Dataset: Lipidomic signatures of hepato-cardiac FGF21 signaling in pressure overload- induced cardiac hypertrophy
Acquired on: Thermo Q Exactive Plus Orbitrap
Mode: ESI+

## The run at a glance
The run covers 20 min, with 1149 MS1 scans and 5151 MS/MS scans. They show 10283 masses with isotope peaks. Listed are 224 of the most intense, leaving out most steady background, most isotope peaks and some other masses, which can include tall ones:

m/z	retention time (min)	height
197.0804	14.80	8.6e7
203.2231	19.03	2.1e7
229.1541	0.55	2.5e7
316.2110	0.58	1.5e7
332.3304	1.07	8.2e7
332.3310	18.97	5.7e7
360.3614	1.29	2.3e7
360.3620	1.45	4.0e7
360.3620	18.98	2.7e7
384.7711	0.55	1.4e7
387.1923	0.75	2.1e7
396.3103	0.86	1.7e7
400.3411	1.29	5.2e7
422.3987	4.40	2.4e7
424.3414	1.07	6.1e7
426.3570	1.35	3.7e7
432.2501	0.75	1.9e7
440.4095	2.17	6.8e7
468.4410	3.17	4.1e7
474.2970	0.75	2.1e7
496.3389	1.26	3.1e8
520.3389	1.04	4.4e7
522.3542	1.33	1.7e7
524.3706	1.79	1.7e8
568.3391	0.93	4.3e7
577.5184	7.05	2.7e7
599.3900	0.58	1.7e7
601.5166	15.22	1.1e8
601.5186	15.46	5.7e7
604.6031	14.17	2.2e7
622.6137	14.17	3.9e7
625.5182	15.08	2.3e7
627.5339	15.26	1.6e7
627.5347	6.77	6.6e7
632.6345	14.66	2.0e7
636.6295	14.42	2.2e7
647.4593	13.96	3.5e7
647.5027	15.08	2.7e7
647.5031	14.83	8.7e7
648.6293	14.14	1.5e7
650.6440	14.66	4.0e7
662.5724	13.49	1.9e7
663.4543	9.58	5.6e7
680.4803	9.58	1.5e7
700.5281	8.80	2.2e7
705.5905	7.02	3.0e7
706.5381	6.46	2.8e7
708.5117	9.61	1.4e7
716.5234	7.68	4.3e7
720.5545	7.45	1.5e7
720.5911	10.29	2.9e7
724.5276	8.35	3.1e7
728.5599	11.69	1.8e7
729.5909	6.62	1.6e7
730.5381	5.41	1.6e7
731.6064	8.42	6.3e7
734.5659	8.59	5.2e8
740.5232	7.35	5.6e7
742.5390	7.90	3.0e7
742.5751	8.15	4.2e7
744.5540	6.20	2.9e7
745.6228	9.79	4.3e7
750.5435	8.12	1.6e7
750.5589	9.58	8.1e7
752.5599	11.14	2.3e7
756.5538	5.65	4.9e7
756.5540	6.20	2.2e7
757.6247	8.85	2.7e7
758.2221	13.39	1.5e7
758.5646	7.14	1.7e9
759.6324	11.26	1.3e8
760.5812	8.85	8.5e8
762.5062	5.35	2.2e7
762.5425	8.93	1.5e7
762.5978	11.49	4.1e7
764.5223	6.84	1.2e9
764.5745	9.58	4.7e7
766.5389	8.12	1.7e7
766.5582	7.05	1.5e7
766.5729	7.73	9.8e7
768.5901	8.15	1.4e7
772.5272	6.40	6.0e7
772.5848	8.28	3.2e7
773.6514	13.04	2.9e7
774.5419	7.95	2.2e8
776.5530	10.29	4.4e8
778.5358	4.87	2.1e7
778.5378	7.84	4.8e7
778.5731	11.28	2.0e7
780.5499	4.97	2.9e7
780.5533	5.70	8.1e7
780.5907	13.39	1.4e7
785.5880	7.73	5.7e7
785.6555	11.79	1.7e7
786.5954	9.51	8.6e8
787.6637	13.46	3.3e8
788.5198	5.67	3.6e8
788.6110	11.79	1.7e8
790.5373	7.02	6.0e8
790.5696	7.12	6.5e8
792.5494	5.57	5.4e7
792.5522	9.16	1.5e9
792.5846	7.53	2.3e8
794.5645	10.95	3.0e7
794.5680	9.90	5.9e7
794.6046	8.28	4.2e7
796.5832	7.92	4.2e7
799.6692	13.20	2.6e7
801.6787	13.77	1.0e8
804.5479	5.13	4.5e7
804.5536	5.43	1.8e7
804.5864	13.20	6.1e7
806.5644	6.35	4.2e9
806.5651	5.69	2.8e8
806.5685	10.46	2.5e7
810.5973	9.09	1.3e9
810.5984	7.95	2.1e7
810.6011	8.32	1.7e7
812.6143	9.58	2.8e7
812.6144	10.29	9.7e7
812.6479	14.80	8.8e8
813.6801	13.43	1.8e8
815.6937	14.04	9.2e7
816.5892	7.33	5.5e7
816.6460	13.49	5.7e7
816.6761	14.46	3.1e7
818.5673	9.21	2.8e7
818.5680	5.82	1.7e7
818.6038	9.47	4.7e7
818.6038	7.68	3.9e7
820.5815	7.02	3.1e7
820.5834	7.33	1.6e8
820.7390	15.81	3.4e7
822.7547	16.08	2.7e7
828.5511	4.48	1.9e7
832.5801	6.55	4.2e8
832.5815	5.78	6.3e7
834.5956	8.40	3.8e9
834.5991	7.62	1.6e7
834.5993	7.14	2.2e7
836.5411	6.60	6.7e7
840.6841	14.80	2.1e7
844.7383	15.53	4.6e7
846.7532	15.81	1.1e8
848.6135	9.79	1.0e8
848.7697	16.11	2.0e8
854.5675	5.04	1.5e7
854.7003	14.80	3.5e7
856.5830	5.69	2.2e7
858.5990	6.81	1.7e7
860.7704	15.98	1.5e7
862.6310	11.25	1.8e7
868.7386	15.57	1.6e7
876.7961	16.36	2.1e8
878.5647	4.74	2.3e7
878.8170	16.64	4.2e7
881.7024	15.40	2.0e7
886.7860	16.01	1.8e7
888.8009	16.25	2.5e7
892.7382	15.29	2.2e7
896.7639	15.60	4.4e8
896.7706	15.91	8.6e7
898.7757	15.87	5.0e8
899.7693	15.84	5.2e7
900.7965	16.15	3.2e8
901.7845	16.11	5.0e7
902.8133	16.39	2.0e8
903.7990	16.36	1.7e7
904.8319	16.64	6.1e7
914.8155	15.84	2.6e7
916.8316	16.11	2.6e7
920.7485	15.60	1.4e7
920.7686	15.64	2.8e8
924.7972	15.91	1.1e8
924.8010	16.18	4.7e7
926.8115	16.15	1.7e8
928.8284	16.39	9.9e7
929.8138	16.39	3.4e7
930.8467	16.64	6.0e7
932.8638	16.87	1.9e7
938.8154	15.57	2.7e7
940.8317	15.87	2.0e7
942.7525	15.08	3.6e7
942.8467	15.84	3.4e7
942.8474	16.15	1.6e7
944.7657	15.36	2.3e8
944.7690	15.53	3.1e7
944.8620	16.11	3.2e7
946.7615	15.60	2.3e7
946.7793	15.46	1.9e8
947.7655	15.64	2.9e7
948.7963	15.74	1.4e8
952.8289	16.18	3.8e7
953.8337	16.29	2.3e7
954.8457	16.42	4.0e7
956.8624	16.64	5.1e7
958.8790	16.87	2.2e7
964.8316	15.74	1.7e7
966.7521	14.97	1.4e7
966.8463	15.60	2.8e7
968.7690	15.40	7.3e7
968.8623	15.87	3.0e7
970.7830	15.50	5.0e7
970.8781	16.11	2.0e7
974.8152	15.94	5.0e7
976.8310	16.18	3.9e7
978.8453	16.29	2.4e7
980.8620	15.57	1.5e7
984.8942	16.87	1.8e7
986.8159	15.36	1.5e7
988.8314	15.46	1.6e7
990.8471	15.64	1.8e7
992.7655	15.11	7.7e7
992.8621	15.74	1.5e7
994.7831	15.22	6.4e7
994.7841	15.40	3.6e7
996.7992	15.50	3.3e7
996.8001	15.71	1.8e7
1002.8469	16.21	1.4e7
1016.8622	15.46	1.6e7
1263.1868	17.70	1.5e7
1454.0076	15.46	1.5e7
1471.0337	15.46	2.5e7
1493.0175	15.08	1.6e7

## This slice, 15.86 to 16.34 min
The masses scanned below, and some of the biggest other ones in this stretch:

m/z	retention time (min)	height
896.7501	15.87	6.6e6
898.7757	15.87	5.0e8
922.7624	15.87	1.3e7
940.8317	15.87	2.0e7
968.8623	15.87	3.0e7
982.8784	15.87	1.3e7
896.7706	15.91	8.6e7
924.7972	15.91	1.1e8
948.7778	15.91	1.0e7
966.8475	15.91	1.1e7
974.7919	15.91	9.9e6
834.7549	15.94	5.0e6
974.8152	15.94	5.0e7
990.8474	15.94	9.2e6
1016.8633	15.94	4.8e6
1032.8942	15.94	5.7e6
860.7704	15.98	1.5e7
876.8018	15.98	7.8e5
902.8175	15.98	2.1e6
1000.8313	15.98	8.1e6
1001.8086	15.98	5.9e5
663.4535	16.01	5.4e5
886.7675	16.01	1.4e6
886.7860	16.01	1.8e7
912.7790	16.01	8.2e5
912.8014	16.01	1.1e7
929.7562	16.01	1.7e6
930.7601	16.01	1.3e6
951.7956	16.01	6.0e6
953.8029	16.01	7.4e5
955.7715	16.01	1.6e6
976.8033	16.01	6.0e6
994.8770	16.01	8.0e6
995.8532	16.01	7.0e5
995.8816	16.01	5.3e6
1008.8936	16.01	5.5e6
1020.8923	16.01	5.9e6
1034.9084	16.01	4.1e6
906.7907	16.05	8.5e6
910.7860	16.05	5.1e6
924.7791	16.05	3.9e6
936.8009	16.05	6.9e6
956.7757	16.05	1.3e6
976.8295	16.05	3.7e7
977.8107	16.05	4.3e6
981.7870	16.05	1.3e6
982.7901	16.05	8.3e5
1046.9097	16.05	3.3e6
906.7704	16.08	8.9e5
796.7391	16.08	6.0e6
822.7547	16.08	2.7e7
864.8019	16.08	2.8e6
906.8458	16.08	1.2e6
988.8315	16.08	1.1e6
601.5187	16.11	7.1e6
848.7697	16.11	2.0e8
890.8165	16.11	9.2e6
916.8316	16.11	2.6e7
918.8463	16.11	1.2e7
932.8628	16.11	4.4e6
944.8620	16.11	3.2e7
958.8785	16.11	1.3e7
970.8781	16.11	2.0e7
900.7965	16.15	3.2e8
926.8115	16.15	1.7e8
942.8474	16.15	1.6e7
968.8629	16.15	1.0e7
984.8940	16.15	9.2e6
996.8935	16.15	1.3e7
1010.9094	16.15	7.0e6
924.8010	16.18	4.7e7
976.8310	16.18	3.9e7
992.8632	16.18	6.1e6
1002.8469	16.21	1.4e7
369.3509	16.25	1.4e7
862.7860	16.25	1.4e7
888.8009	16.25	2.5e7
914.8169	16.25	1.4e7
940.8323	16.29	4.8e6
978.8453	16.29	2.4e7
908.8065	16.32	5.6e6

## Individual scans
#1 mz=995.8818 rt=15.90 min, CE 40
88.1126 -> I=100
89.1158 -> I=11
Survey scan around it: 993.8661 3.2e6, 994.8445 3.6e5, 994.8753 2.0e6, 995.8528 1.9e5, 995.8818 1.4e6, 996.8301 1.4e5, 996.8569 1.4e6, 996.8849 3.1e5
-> Best ion formula, uncertain: C64H116NO6+. The selected precursor is its M+1 isotope peak. (p = 0.72)

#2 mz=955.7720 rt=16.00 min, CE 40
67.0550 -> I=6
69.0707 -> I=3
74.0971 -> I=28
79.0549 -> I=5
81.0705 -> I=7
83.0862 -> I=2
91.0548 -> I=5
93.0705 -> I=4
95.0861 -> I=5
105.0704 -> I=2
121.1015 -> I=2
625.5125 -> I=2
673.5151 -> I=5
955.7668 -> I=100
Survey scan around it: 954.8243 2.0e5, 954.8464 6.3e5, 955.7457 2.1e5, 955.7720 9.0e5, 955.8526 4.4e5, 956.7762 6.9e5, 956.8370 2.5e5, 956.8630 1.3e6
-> By mass alone: 95.0861 C7H11+, 81.0705 C6H9+, 79.0549 C6H7+, 74.0971 C4H12N+, 67.0550 C5H7+.

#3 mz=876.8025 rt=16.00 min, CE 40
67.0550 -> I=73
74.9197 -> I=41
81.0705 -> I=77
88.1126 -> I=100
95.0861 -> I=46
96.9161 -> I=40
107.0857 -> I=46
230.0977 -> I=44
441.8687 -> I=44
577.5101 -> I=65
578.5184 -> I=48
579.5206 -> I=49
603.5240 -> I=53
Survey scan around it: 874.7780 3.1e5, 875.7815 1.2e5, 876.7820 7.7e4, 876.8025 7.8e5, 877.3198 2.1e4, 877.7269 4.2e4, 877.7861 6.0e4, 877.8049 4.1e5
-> Best ion formula, uncertain: C55H106NO6+. (p = 0.55)

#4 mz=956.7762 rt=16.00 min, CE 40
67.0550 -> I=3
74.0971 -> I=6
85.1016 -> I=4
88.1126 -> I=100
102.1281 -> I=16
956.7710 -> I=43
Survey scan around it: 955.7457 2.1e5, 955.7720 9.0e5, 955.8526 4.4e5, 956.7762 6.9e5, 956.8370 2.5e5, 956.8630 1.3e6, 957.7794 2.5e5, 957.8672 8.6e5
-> Ion formula C61H104NaO6+; adduct and structure open. The selected precursor is its M+1 isotope peak. The spectrum may be mixed.

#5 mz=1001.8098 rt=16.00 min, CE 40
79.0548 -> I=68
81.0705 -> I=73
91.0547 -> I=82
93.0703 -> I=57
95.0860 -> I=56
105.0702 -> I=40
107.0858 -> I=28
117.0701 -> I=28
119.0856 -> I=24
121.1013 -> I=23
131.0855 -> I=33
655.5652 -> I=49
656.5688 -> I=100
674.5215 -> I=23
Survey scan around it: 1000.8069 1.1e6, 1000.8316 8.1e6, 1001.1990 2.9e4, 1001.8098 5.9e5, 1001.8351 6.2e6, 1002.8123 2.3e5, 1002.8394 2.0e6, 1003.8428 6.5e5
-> By mass alone: 95.0860 C7H11+, 93.0703 C7H9+, 91.0547 C7H7+, 81.0705 C6H9+, 79.0548 C6H7+. The spectrum may be mixed.

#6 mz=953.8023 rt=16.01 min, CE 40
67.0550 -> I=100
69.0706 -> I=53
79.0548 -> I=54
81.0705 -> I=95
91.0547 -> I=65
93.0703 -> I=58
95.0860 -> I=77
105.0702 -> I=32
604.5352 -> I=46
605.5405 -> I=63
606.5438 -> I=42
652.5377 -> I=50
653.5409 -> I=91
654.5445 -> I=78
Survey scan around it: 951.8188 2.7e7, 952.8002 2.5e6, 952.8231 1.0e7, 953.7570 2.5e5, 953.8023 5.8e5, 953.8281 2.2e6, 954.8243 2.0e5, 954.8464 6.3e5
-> By mass alone: 95.0860 C7H11+, 93.0703 C7H9+, 91.0547 C7H7+, 81.0705 C6H9+, 67.0550 C5H7+. The spectrum may be mixed.

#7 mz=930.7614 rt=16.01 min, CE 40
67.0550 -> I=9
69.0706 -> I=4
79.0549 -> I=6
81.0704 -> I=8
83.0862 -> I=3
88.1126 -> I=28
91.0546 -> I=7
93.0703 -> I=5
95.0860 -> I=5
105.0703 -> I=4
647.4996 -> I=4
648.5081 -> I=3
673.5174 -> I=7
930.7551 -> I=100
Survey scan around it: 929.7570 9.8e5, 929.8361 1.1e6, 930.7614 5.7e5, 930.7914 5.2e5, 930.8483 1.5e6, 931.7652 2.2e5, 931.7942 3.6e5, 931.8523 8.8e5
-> Best ion formula, uncertain: C59H102NaO6+. The selected precursor is its M+1 isotope peak. (p = 0.76) The spectrum may be mixed.

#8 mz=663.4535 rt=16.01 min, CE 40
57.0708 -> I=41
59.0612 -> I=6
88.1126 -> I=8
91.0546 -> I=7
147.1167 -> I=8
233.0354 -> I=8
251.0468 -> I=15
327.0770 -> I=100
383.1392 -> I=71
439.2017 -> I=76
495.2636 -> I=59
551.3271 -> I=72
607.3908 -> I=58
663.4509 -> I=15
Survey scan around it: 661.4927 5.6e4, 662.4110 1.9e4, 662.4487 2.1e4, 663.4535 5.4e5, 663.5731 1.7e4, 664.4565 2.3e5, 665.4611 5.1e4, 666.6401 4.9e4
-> Best ion formula, uncertain: C42H64O4P+. This spectrum alone may not be enough to confirm it.

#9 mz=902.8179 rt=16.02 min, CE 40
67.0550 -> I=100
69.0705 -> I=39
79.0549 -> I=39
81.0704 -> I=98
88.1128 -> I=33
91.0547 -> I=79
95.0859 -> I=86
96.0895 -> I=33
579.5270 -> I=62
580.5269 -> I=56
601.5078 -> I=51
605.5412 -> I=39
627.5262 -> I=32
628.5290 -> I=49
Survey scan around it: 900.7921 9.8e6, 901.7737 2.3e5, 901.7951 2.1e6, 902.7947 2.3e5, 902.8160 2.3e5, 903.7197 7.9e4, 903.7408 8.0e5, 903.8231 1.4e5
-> Best ion formula, uncertain: C57H108NO6+. (p = 0.77) The spectrum may be mixed.

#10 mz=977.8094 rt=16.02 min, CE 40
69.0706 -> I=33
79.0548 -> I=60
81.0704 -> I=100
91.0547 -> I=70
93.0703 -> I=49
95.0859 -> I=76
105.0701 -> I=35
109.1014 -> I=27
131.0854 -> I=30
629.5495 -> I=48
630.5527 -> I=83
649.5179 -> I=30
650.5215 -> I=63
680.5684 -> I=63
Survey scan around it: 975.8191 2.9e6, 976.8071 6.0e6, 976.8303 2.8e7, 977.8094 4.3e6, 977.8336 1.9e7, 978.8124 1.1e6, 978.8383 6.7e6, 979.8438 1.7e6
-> By mass alone: 95.0859 C7H11+, 93.0703 C7H9+, 91.0547 C7H7+, 81.0704 C6H9+, 79.0548 C6H7+. The spectrum may be mixed.

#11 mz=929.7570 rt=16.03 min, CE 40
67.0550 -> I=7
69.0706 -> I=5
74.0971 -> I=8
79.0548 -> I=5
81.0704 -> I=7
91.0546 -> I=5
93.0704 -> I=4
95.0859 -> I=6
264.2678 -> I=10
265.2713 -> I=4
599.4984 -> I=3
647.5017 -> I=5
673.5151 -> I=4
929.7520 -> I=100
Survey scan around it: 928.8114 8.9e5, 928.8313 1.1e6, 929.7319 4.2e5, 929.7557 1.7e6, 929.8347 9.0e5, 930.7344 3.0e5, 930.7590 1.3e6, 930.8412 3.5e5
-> By mass alone: 95.0859 C7H11+, 91.0546 C7H7+, 81.0704 C6H9+, 74.0971 C4H12N+, 67.0550 C5H7+.

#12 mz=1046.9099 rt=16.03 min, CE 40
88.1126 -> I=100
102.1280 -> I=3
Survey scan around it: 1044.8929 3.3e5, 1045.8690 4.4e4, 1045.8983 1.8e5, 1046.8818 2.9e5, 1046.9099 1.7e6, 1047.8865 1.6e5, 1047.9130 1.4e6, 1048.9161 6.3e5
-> Best ion formula, uncertain: C68H120NO6+. (p = 0.79) Likely class: Glycerolipids.

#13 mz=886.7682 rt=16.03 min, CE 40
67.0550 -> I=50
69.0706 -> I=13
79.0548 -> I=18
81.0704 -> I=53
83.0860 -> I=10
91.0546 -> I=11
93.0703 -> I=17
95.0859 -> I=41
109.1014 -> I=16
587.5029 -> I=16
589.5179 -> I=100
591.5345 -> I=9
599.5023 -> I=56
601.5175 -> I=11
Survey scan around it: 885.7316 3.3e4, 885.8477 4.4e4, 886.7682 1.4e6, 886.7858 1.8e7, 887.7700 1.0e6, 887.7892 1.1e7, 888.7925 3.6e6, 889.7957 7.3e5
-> By mass alone: 95.0859 C7H11+, 93.0703 C7H9+, 81.0704 C6H9+, 79.0548 C6H7+, 67.0550 C5H7+. The spectrum may be mixed.

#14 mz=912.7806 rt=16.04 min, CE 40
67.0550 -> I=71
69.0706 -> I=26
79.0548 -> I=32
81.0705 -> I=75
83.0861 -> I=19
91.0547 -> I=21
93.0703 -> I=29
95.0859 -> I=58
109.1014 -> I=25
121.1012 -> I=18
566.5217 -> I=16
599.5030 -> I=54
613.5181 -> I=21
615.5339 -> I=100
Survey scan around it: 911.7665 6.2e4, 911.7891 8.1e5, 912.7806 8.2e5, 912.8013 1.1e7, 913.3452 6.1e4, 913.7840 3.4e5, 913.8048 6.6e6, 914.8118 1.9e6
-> Best ion formula, uncertain: C58H104NO6+. The spectrum may be mixed.

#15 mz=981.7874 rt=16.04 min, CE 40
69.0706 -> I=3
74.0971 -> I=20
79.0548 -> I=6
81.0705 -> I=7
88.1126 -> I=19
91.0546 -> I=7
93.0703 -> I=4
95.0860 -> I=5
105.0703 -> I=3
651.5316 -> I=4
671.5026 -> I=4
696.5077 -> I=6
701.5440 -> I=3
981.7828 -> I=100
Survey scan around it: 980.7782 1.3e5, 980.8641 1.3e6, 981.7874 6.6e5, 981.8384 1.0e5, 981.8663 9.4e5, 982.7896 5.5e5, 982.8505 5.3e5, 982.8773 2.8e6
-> By mass alone: 91.0546 C7H7+, 88.1126 C5H14N+, 81.0705 C6H9+, 79.0548 C6H7+, 74.0971 C4H12N+. The spectrum may be mixed.

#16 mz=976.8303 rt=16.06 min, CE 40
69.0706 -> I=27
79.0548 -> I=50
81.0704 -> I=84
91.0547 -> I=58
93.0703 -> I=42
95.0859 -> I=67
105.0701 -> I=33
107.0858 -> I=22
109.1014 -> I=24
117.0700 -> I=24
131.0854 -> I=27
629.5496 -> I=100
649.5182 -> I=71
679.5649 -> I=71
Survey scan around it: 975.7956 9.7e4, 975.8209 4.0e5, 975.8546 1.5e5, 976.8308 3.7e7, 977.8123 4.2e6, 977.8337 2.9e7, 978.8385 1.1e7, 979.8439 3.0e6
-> triacylglycerol; TG 60:8; C63H106O6; [M+NH4]+.

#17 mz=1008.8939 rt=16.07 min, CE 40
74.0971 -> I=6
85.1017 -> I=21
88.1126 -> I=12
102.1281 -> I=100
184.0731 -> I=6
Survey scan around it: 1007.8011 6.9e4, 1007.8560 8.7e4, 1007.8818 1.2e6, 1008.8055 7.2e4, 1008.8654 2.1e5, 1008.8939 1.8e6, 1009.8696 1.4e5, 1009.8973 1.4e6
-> Ion formula C65H118NO6+; adduct and structure open. (p = 0.95) Likely class: Glycerolipids.

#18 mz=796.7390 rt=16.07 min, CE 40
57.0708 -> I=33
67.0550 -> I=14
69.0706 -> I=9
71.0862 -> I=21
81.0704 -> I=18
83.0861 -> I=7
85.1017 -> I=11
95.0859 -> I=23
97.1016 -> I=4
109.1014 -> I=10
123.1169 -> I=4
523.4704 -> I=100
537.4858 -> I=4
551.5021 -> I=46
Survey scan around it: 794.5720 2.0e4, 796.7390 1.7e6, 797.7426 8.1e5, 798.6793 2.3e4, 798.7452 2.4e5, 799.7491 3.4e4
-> Fragments: 551.5021 C35H67O4+, 95.0859 C7H11+, 71.0862 C5H11+, 57.0708 C4H9+. triacylglycerol; TG 46:0; C49H94O6; [M+NH4]+.

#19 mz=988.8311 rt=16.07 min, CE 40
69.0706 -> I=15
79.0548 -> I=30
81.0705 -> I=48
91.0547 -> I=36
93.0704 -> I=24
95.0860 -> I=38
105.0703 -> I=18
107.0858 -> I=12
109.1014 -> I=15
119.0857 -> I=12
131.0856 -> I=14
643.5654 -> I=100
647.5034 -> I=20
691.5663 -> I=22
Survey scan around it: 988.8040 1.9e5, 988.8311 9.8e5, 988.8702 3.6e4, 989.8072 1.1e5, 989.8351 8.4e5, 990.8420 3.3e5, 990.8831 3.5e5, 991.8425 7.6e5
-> Assigned ions: 643.5654 C42H75O4+, 95.0860 C7H11+, 81.0705 C6H9+. Best ion formula, uncertain: C64H110NO6+.

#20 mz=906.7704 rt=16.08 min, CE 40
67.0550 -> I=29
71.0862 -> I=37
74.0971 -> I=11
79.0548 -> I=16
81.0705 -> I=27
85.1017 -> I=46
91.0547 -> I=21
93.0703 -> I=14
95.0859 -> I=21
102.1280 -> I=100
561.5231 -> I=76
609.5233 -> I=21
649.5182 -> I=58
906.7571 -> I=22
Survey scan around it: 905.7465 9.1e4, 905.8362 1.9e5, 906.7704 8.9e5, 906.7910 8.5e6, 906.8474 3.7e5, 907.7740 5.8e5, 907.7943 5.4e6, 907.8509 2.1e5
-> By mass alone: 102.1280 C6H16N+, 85.1017 C6H13+, 81.0705 C6H9+, 71.0862 C5H11+, 67.0550 C5H7+. The spectrum may be mixed.

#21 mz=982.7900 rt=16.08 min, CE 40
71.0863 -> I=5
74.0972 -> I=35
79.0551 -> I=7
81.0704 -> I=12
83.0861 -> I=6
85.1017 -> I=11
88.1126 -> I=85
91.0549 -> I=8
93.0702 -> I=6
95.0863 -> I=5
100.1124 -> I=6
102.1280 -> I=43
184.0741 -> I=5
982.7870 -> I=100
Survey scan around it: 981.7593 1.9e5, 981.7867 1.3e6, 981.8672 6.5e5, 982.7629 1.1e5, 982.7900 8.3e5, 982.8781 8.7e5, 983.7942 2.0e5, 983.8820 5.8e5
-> By mass alone: 102.1280 C6H16N+, 88.1126 C5H14N+, 85.1017 C6H13+, 81.0704 C6H9+, 74.0972 C4H12N+. The spectrum may be mixed.

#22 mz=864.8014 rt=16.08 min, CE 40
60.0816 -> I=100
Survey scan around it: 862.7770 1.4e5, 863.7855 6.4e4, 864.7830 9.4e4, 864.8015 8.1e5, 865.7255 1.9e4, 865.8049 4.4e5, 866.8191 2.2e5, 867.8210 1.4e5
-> Best ion formula, uncertain: C54H106NO6+. This scan alone may not settle the call. (p = 0.76)

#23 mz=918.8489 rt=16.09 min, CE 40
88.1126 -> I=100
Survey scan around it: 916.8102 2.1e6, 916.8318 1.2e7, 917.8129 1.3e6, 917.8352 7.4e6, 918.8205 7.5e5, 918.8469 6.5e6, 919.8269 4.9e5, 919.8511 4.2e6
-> Best ion formula, uncertain: C58H112NO6+. (p = 0.82)

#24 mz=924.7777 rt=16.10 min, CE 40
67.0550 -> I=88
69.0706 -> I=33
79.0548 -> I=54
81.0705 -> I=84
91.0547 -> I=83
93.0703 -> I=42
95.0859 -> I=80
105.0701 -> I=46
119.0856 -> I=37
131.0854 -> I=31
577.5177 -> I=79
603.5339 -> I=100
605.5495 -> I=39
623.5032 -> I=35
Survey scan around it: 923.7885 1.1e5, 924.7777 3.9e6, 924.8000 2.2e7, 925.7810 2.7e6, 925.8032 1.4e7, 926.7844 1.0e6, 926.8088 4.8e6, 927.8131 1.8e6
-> By mass alone: 95.0859 C7H11+, 91.0547 C7H7+, 81.0705 C6H9+, 79.0548 C6H7+, 67.0550 C5H7+. The spectrum may be mixed.

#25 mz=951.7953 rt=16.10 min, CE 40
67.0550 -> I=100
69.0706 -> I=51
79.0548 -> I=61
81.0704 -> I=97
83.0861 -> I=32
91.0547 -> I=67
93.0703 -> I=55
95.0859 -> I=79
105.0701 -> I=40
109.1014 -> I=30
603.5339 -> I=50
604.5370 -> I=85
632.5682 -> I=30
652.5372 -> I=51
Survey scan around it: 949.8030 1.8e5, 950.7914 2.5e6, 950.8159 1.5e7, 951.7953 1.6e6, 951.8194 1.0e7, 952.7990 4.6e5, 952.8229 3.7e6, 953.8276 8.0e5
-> By mass alone: 95.0859 C7H11+, 91.0547 C7H7+, 81.0704 C6H9+, 79.0548 C6H7+, 67.0550 C5H7+. The spectrum may be mixed.

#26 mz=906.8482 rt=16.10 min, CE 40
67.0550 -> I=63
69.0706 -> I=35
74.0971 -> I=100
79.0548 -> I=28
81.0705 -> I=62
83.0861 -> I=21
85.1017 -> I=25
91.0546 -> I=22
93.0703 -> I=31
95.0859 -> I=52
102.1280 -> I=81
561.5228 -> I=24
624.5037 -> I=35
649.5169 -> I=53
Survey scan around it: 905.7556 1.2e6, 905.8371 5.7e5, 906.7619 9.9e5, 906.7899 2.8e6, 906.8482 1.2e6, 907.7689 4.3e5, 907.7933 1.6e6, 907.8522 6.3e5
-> Ion formula C57H112NO6+; adduct and structure open. (p = 0.93) Likely class: Glycerolipids.

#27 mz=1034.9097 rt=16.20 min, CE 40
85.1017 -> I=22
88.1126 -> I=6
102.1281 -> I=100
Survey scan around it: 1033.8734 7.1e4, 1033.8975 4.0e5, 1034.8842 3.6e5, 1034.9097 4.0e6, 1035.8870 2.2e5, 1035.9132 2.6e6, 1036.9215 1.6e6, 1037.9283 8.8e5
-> Best ion formula, uncertain: C67H120NO6+. (p = 0.80)

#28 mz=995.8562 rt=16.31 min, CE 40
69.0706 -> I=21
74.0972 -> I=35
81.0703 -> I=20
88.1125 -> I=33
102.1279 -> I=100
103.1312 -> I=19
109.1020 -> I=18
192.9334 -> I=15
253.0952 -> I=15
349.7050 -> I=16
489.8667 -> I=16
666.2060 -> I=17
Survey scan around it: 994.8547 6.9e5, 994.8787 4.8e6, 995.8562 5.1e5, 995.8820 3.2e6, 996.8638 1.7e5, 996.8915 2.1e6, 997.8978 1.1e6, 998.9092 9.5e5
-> By mass alone: 102.1279 C6H16N+, 88.1125 C5H14N+, 81.0703 C6H9+, 74.0972 C4H12N+, 69.0706 C5H9+. The spectrum may be mixed.

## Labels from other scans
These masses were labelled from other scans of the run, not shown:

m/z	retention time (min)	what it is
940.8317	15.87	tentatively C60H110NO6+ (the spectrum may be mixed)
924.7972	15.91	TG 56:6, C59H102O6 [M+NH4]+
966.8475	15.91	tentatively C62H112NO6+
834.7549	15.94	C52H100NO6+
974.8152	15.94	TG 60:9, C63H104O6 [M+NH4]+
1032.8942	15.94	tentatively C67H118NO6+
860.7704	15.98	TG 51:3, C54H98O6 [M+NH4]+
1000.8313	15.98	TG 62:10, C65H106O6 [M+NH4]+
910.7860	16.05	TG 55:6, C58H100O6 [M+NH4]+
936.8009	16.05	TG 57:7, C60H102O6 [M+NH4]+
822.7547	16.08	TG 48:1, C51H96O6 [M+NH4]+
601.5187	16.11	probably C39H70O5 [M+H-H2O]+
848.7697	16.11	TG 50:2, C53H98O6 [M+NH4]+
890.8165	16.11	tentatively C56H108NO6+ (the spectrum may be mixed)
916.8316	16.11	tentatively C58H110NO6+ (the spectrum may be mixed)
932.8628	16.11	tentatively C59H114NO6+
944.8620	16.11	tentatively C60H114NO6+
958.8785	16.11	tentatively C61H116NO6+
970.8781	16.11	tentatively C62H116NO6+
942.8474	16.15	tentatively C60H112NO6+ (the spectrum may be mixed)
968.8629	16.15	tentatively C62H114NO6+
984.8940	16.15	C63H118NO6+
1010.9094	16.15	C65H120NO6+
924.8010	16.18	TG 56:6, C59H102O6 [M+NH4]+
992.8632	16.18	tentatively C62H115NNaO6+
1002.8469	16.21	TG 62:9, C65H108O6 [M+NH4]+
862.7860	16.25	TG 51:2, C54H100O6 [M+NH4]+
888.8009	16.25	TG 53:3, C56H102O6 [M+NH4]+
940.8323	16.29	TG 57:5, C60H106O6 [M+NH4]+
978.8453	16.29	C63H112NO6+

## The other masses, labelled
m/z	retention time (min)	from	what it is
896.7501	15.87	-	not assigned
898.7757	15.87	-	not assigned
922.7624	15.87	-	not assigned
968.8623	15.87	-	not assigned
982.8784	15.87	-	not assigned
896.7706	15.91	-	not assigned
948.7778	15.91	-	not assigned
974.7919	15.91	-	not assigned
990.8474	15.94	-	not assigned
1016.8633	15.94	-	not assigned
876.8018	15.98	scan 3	tentatively C55H106NO6+
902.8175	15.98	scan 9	tentatively C57H108NO6+ (the spectrum may be mixed)
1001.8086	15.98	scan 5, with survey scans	probably an isotope peak of 998.8129
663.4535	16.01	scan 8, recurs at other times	tentatively C42H64O4P+ (perhaps background, or a peak's tail)
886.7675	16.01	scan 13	not assigned
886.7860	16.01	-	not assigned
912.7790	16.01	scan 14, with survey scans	probably an isotope peak of 910.7860
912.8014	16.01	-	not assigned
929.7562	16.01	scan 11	not assigned
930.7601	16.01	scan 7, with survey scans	probably an isotope peak of 929.7562
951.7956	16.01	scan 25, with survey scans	probably an isotope peak of 950.7947
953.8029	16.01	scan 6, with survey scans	probably an isotope peak of 950.7947
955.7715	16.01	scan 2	not assigned
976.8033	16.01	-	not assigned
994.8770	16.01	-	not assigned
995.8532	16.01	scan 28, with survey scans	probably an isotope peak of 994.8470
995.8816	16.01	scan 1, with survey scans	probably an isotope peak of 994.8770
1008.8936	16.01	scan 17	C65H118NO6+
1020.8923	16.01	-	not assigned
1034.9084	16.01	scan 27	tentatively C67H120NO6+
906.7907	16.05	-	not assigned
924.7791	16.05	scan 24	not assigned
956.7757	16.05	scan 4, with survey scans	probably an isotope peak of 955.7715
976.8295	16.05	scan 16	TG 60:8, C63H106O6 [M+NH4]+
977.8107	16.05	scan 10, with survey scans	probably an isotope peak of 976.8033
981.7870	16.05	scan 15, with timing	probably [M+Na]+ of the molecule that gives 976.8295 (TG 60:8)
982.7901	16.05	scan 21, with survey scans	probably an isotope peak of 981.7870
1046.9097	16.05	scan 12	tentatively C68H120NO6+
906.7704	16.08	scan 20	not assigned
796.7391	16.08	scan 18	TG 46:0, C49H94O6 [M+NH4]+
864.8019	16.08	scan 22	tentatively C54H106NO6+
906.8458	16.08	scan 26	C57H112NO6+
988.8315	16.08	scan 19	tentatively C64H110NO6+
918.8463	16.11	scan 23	tentatively C58H112NO6+
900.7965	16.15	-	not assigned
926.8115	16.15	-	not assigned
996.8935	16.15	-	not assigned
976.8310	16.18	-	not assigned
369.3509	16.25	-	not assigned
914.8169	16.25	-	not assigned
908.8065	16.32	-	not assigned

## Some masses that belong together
- At 16.05 min, 2 masses probably come from one molecule, TG 60:8 (C63H106O6): 976.8295 [M+NH4]+ and 981.7870 [M+Na]+.